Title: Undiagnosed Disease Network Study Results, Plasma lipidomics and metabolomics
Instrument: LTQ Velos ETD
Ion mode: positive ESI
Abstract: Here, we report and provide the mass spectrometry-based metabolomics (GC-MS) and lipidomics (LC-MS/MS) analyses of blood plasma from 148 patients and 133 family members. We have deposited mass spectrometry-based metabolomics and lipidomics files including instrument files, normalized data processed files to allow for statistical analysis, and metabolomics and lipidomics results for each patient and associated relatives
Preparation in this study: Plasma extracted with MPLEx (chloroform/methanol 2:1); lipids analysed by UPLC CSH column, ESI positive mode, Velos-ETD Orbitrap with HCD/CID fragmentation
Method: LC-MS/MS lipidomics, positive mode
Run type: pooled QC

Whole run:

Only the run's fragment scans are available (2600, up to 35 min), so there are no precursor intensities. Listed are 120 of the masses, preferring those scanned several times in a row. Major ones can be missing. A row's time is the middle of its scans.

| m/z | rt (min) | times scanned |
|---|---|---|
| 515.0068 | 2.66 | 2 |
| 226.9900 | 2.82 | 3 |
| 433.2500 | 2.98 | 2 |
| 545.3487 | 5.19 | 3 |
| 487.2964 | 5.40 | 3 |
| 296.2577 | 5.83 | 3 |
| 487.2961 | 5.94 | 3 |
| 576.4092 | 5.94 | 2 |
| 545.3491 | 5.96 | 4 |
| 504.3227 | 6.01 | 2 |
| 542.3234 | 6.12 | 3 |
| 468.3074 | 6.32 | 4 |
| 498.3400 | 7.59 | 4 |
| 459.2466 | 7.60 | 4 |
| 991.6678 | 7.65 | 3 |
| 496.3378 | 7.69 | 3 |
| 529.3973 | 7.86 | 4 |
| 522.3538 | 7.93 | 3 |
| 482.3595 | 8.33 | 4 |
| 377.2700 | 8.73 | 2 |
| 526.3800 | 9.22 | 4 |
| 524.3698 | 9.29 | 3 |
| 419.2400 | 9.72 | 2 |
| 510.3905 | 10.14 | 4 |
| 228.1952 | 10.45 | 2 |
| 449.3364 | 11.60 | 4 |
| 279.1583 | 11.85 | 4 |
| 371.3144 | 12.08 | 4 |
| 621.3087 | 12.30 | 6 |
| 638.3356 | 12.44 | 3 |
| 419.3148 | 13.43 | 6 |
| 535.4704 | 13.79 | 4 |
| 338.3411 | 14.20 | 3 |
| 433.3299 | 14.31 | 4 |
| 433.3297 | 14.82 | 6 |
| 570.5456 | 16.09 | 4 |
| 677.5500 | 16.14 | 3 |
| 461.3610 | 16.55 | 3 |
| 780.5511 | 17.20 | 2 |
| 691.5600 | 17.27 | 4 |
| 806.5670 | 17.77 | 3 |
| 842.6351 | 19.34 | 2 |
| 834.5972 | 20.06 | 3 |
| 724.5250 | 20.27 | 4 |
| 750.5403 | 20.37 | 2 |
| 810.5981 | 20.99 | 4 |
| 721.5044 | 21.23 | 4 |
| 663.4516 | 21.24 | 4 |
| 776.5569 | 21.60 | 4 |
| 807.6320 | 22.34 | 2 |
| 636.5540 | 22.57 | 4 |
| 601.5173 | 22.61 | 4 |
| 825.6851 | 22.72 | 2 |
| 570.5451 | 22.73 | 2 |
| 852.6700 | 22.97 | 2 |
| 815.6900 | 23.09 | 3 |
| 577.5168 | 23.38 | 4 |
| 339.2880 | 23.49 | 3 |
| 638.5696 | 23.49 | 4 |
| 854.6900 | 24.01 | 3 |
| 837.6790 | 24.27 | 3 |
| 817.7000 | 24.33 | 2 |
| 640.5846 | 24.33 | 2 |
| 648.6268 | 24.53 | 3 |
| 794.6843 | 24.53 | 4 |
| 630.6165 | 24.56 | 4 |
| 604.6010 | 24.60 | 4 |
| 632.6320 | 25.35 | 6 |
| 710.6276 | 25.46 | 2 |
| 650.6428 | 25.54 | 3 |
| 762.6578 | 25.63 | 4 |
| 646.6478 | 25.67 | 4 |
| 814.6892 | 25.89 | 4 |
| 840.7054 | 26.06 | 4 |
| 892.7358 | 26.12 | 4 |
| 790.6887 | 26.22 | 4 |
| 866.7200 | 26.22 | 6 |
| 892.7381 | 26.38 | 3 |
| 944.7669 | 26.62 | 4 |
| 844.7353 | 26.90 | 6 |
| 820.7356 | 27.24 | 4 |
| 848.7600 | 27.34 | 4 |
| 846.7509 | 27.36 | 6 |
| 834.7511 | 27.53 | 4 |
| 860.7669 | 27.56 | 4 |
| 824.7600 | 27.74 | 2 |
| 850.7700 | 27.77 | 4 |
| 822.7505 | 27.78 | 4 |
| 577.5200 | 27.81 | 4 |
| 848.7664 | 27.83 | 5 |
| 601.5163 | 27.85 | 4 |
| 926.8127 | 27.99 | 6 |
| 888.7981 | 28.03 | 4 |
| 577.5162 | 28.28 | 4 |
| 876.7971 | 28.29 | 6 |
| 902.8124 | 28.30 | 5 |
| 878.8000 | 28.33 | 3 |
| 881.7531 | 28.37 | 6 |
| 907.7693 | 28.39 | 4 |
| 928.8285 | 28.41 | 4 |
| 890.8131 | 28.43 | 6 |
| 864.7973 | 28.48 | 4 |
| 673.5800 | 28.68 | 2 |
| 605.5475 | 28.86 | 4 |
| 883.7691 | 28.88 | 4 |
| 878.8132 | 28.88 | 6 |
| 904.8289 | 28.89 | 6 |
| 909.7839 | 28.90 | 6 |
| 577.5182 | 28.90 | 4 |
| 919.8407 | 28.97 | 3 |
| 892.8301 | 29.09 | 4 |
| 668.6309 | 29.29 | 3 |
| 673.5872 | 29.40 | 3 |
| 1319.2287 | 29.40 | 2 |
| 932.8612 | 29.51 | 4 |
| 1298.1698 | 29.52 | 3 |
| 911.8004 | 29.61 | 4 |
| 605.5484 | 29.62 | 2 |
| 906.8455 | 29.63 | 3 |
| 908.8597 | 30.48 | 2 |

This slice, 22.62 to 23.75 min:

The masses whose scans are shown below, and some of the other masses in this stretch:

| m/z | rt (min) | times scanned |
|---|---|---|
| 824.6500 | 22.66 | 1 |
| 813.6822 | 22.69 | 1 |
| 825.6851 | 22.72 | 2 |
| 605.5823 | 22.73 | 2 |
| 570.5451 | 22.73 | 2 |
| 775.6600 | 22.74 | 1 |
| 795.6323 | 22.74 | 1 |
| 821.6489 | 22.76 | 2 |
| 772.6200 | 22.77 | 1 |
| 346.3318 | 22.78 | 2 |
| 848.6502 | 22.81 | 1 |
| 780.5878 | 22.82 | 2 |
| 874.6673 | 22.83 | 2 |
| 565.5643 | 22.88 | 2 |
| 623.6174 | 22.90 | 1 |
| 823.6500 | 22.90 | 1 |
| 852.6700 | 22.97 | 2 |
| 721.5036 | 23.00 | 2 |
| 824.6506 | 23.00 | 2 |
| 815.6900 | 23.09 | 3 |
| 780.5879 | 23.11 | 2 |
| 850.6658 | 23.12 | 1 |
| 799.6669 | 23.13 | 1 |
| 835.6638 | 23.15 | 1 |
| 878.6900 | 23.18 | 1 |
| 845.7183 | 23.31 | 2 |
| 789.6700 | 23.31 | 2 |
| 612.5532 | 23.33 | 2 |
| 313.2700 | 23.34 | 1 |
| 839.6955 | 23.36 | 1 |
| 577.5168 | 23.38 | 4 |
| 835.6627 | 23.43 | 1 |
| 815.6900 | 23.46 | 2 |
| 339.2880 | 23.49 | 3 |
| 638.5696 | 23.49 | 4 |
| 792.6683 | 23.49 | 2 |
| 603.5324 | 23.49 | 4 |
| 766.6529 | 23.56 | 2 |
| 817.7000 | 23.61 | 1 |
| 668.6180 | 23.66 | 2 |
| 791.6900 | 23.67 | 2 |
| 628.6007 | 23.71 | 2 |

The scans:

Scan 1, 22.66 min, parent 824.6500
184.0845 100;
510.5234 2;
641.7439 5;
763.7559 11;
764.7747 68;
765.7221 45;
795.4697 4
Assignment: Tentative composition C48H91NO7P+. A better scan would help confirm this. Some main peaks are unassigned, so the spectrum may be mixed.

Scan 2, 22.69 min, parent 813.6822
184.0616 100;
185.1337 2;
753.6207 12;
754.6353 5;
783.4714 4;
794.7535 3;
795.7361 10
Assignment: Tentative composition C47H94N2O6P+. A better scan would help confirm this.

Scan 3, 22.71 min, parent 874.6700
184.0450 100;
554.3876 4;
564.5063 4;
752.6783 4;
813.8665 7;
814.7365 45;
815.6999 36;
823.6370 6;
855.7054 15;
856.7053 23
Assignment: Composition C52H93NO7P+; not identified further. A better scan would help confirm this.

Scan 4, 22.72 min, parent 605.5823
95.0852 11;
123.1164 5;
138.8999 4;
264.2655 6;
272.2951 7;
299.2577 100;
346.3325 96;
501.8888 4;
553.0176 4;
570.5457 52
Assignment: Reads as inorganic or metal-containing ion. A better scan would help confirm this.

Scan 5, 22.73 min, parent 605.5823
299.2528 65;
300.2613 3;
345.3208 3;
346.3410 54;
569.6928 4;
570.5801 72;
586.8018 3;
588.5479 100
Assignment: Reads as inorganic or metal-containing ion. A better scan would help confirm this.

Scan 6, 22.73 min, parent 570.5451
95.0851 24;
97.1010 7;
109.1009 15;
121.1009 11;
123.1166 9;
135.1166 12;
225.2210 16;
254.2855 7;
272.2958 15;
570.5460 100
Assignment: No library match. Formula: undetermined. By mass alone: 135.1166 C10H15+, 123.1166 C9H15+, 121.1009 C9H13+, 109.1009 C8H13+, 97.1010 C7H13+, 95.0851 C7H11+.

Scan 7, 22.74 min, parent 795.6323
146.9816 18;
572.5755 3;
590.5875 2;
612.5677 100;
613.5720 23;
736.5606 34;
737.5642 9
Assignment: Likely formula C44H89N2O6P ([M+Na]+, ion C44H89N2NaO6P+). Class: Sphingolipids.
Assigned peaks:
- 736.5606: C41H80NNaO6P+ (C3H9N lost)
- 146.9816: C2H5NaO4P+

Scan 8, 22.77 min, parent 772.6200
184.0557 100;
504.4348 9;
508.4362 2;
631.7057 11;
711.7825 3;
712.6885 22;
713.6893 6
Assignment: Tentative composition C44H87NO7P+. A better scan would help confirm this. Some main peaks are unassigned, so the spectrum may be mixed.

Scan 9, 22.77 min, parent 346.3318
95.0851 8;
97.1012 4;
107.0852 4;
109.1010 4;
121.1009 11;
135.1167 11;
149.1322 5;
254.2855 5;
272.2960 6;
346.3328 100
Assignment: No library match. Tentative formulas, best first: C20H44NO3+ 0.22. By mass alone: 135.1167 C10H15+, 121.1009 C9H13+, 109.1010 C8H13+, 107.0852 C8H11+, 97.1012 C7H13+, 95.0851 C7H11+.

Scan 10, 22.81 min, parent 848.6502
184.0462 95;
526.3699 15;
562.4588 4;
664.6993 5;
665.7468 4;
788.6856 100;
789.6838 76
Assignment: Tentative composition C50H91NO7P+. A better scan would help confirm this.

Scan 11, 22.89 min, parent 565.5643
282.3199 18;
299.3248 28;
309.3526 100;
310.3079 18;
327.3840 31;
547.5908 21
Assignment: Composition C36H73N2O2+; not identified further. A better scan would help confirm this.

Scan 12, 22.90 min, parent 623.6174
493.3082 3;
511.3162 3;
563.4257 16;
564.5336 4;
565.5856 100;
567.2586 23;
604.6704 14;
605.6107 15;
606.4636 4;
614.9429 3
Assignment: Reads as inorganic or metal-containing ion. A better scan would help confirm this.

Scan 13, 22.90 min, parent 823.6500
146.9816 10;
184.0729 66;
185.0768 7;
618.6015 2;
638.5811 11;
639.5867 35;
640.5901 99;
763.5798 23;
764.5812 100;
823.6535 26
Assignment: Tentative composition C46H91N2NaO6P+. What was isolated is the M+2 isotope of that ion.

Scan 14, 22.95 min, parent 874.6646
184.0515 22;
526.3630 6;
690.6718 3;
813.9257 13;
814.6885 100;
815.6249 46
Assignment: Tentative composition C52H93NO7P+. A better scan would help confirm this.

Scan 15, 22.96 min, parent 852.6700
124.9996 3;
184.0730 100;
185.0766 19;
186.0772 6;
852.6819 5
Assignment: Probably PC O-42:5, C50H92NO7P, as [M+H]+. What was isolated is the M+2 isotope of that ion.

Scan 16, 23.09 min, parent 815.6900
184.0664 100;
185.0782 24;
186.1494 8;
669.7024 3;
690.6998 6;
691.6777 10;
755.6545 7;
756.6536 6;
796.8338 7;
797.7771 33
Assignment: Tentative composition C47H94N2O6P+. What was isolated is the M+2 isotope of that ion.

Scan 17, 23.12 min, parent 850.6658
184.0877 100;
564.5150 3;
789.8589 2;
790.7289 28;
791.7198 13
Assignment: Likely formula C50H92NO7P ([M+H]+, ion C50H93NO7P+). A better scan would help confirm this.

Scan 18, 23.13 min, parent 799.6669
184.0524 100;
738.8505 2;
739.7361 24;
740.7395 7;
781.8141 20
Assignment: Likely formula C46H91N2O6P ([M+H]+, ion C46H92N2O6P+). A better scan would help confirm this.

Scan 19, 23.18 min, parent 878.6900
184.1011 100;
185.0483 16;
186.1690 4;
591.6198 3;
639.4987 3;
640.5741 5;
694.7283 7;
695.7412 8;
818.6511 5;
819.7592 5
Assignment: Tentative composition C52H95NO7P+. What was isolated is the M+2 isotope of that ion.

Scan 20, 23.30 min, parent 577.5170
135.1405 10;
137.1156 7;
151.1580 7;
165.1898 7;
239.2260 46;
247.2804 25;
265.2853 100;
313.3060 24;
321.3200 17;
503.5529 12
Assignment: Composition C37H69O4+; not identified further. A better scan would help confirm this.

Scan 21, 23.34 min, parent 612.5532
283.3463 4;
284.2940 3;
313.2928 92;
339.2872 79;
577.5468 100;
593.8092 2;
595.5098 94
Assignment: Tentative composition C37H74NO5+.

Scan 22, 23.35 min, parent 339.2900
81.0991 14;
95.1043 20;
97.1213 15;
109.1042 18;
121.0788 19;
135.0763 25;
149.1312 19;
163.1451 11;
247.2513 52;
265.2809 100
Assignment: Tentative composition C21H39O3+. A better scan would help confirm this. Some main peaks are unassigned, so the spectrum may be mixed.

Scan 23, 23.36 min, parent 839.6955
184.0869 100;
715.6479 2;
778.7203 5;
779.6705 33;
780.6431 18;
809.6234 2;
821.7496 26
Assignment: Probably SM 44:3;O2, C49H95N2O6P, as [M+H]+. A better scan would help confirm this.
Assigned peaks:
- 184.0869: C13H12O+•

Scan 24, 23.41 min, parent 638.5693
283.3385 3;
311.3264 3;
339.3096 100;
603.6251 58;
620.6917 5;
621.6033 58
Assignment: Tentative composition C39H76NO5+. A better scan would help confirm this. Some main peaks are unassigned, so the spectrum may be mixed.

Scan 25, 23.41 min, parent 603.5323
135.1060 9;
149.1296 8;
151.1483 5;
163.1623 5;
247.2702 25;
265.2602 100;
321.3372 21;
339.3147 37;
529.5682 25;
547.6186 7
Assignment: Tentative composition C39H71O4+.

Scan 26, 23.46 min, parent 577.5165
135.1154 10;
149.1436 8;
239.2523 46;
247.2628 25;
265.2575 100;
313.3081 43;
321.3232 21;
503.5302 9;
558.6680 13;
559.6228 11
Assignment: Tentative composition C37H69O4+.

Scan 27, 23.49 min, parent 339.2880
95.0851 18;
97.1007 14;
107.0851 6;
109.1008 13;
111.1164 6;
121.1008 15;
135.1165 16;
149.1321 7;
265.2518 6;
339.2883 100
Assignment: Likely formula C21H40O4 ([M+H-H2O]+, ion C21H39O3+).
Assigned peaks:
- 339.2883: precursor
- 265.2518: C18H33O+ (C3H6O2 lost)
- 149.1321: C11H17+
- 135.1165: C10H15+
- 121.1008: C9H13+
- 111.1164: C8H15+
- 109.1008: C8H13+
- 107.0851: C8H11+
- 97.1007: C7H13+
- 95.0851: C7H11+

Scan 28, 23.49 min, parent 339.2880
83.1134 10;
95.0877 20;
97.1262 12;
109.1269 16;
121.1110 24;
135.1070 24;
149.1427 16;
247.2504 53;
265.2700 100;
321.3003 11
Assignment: Tentative composition C21H39O3+. A better scan would help confirm this. Some main peaks are unassigned, so the spectrum may be mixed.

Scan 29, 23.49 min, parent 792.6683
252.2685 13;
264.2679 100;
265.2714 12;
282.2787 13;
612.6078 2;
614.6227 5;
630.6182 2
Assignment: Probably HexCer 42:2;O2, C48H91NO8, as [M+H-H2O]+.
Assigned peaks:
- 614.6227: C42H80NO+
- 282.2787: C18H36NO+
- 264.2679: C18H34N+
- 252.2685: C17H34N+

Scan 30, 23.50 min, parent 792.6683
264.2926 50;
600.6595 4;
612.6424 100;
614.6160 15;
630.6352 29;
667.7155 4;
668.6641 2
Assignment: Probably HexCer 42:2;O2, C48H91NO8, as [M+H-H2O]+. A better scan would help confirm this.
Assigned peaks:
- 612.6424: C43H82N+

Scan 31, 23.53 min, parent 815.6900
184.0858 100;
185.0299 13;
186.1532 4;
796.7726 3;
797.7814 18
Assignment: A weak lead: SM 42:2;O2, C47H93N2O6P, [M+H]+. What was isolated is the M+2 isotope of that ion.

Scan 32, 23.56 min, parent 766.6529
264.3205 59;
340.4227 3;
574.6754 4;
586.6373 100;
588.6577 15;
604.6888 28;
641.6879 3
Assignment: Likely formula C46H89NO8 ([M+H-H2O]+, ion C46H88NO7+). A better scan would help confirm this.

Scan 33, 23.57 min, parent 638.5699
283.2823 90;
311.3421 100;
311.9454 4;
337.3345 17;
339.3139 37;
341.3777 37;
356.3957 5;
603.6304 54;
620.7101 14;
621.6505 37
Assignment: Tentative composition C39H76NO5+. A better scan would help confirm this. Some main peaks are unassigned, so the spectrum may be mixed.

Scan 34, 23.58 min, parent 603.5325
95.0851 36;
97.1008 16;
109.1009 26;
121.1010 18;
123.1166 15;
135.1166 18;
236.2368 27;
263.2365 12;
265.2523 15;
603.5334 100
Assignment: Likely formula C39H72O5 ([M+H-H2O]+, ion C39H71O4+).
Assigned peaks:
- 603.5334: precursor
- 265.2523: C18H33O+
- 263.2365: C18H31O+
- 135.1166: C10H15+
- 123.1166: C9H15+
- 121.1010: C9H13+
- 109.1009: C8H13+
- 97.1008: C7H13+
- 95.0851: C7H11+

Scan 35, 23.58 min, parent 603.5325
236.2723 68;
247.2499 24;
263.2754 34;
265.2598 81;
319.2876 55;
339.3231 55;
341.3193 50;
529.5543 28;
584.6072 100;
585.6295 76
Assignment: Tentative composition C39H71O4+.

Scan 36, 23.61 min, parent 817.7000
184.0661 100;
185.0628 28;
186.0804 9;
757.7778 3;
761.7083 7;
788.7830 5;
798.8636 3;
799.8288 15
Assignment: Tentative composition C47H96N2O6P+. What was isolated is the M+2 isotope of that ion.

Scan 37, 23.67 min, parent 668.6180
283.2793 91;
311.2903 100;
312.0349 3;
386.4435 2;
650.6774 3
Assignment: Composition C41H82NO5+; not identified further. A better scan would help confirm this. Some main peaks are unassigned, so the spectrum may be mixed.

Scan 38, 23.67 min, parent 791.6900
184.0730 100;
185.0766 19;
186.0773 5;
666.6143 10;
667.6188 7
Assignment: A weak lead: PE-Cer 43:0;O2, C45H93N2O6P, [M+H]+. What was isolated is the M+2 isotope of that ion.

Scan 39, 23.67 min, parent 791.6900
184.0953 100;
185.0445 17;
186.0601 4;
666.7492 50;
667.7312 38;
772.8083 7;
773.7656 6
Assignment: Tentative composition C45H94N2O6P+. What was isolated is the M+2 isotope of that ion.

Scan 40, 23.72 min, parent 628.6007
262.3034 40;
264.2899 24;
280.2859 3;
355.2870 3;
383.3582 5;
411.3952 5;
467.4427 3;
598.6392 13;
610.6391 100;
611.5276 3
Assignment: Composition C42H78NO2+; not identified further. A better scan would help confirm this. Some main peaks are unassigned, so the spectrum may be mixed.

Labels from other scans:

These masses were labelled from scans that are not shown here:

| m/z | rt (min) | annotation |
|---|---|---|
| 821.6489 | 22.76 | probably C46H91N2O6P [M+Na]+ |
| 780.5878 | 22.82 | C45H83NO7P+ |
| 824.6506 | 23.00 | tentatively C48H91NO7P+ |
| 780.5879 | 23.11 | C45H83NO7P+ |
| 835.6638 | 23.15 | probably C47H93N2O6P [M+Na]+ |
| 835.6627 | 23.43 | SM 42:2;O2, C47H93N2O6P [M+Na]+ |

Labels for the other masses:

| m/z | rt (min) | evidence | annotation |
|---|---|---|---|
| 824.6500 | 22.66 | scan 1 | tentatively C48H91NO7P+ (the spectrum may be mixed) |
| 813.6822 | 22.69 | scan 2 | tentatively C47H94N2O6P+ |
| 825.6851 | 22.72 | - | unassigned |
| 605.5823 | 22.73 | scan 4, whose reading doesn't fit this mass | unassigned |
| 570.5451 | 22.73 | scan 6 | unassigned |
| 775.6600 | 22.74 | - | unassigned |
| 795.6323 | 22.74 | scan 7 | probably C44H89N2O6P [M+Na]+ |
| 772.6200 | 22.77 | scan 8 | tentatively C44H87NO7P+ (the spectrum may be mixed) |
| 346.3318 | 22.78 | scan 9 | unassigned |
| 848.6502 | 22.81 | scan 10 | tentatively C50H91NO7P+ |
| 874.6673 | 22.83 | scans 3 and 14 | probably C52H93NO7P+ |
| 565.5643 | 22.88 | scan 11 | probably C36H73N2O2+ |
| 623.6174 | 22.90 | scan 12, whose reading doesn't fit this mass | unassigned |
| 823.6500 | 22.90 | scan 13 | perhaps an isotope peak of C46H91N2NaO6P+ |
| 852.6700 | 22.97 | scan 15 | perhaps an isotope peak of C50H93NO7P+ |
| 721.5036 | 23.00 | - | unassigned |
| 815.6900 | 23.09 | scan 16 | perhaps an isotope peak of C47H94N2O6P+ |
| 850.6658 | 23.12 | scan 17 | probably C50H92NO7P [M+H]+ |
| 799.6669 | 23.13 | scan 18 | probably C46H91N2O6P [M+H]+ |
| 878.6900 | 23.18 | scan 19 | perhaps an isotope peak of C52H95NO7P+ |
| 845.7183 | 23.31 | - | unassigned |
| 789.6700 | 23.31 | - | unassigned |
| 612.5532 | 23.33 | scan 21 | tentatively C37H74NO5+ |
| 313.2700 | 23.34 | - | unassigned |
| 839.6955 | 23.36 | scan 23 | likely SM 44:3;O2, C49H95N2O6P [M+H]+ |
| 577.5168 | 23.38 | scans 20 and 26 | probably C37H69O4+ |
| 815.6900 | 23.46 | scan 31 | perhaps an isotope peak of C47H94N2O6P+ |
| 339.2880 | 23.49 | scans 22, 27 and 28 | probably C21H40O4 [M+H-H2O]+ |
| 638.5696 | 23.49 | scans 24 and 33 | tentatively C39H76NO5+ (the spectrum may be mixed) |
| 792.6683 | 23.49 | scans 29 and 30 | likely HexCer 42:2;O2, C48H91NO8 [M+H-H2O]+ |
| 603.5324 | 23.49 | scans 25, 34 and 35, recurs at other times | probably C39H72O5 [M+H-H2O]+ (perhaps background, or a peak's tail) |
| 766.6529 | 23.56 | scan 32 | probably C46H89NO8 [M+H-H2O]+ |
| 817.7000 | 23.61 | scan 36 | perhaps an isotope peak of C47H96N2O6P+ |
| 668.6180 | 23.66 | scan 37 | probably C41H82NO5+ (the spectrum may be mixed) |
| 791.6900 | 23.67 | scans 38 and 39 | perhaps an isotope peak of C45H94N2O6P+ |
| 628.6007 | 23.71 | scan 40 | probably C42H78NO2+ (the spectrum may be mixed) |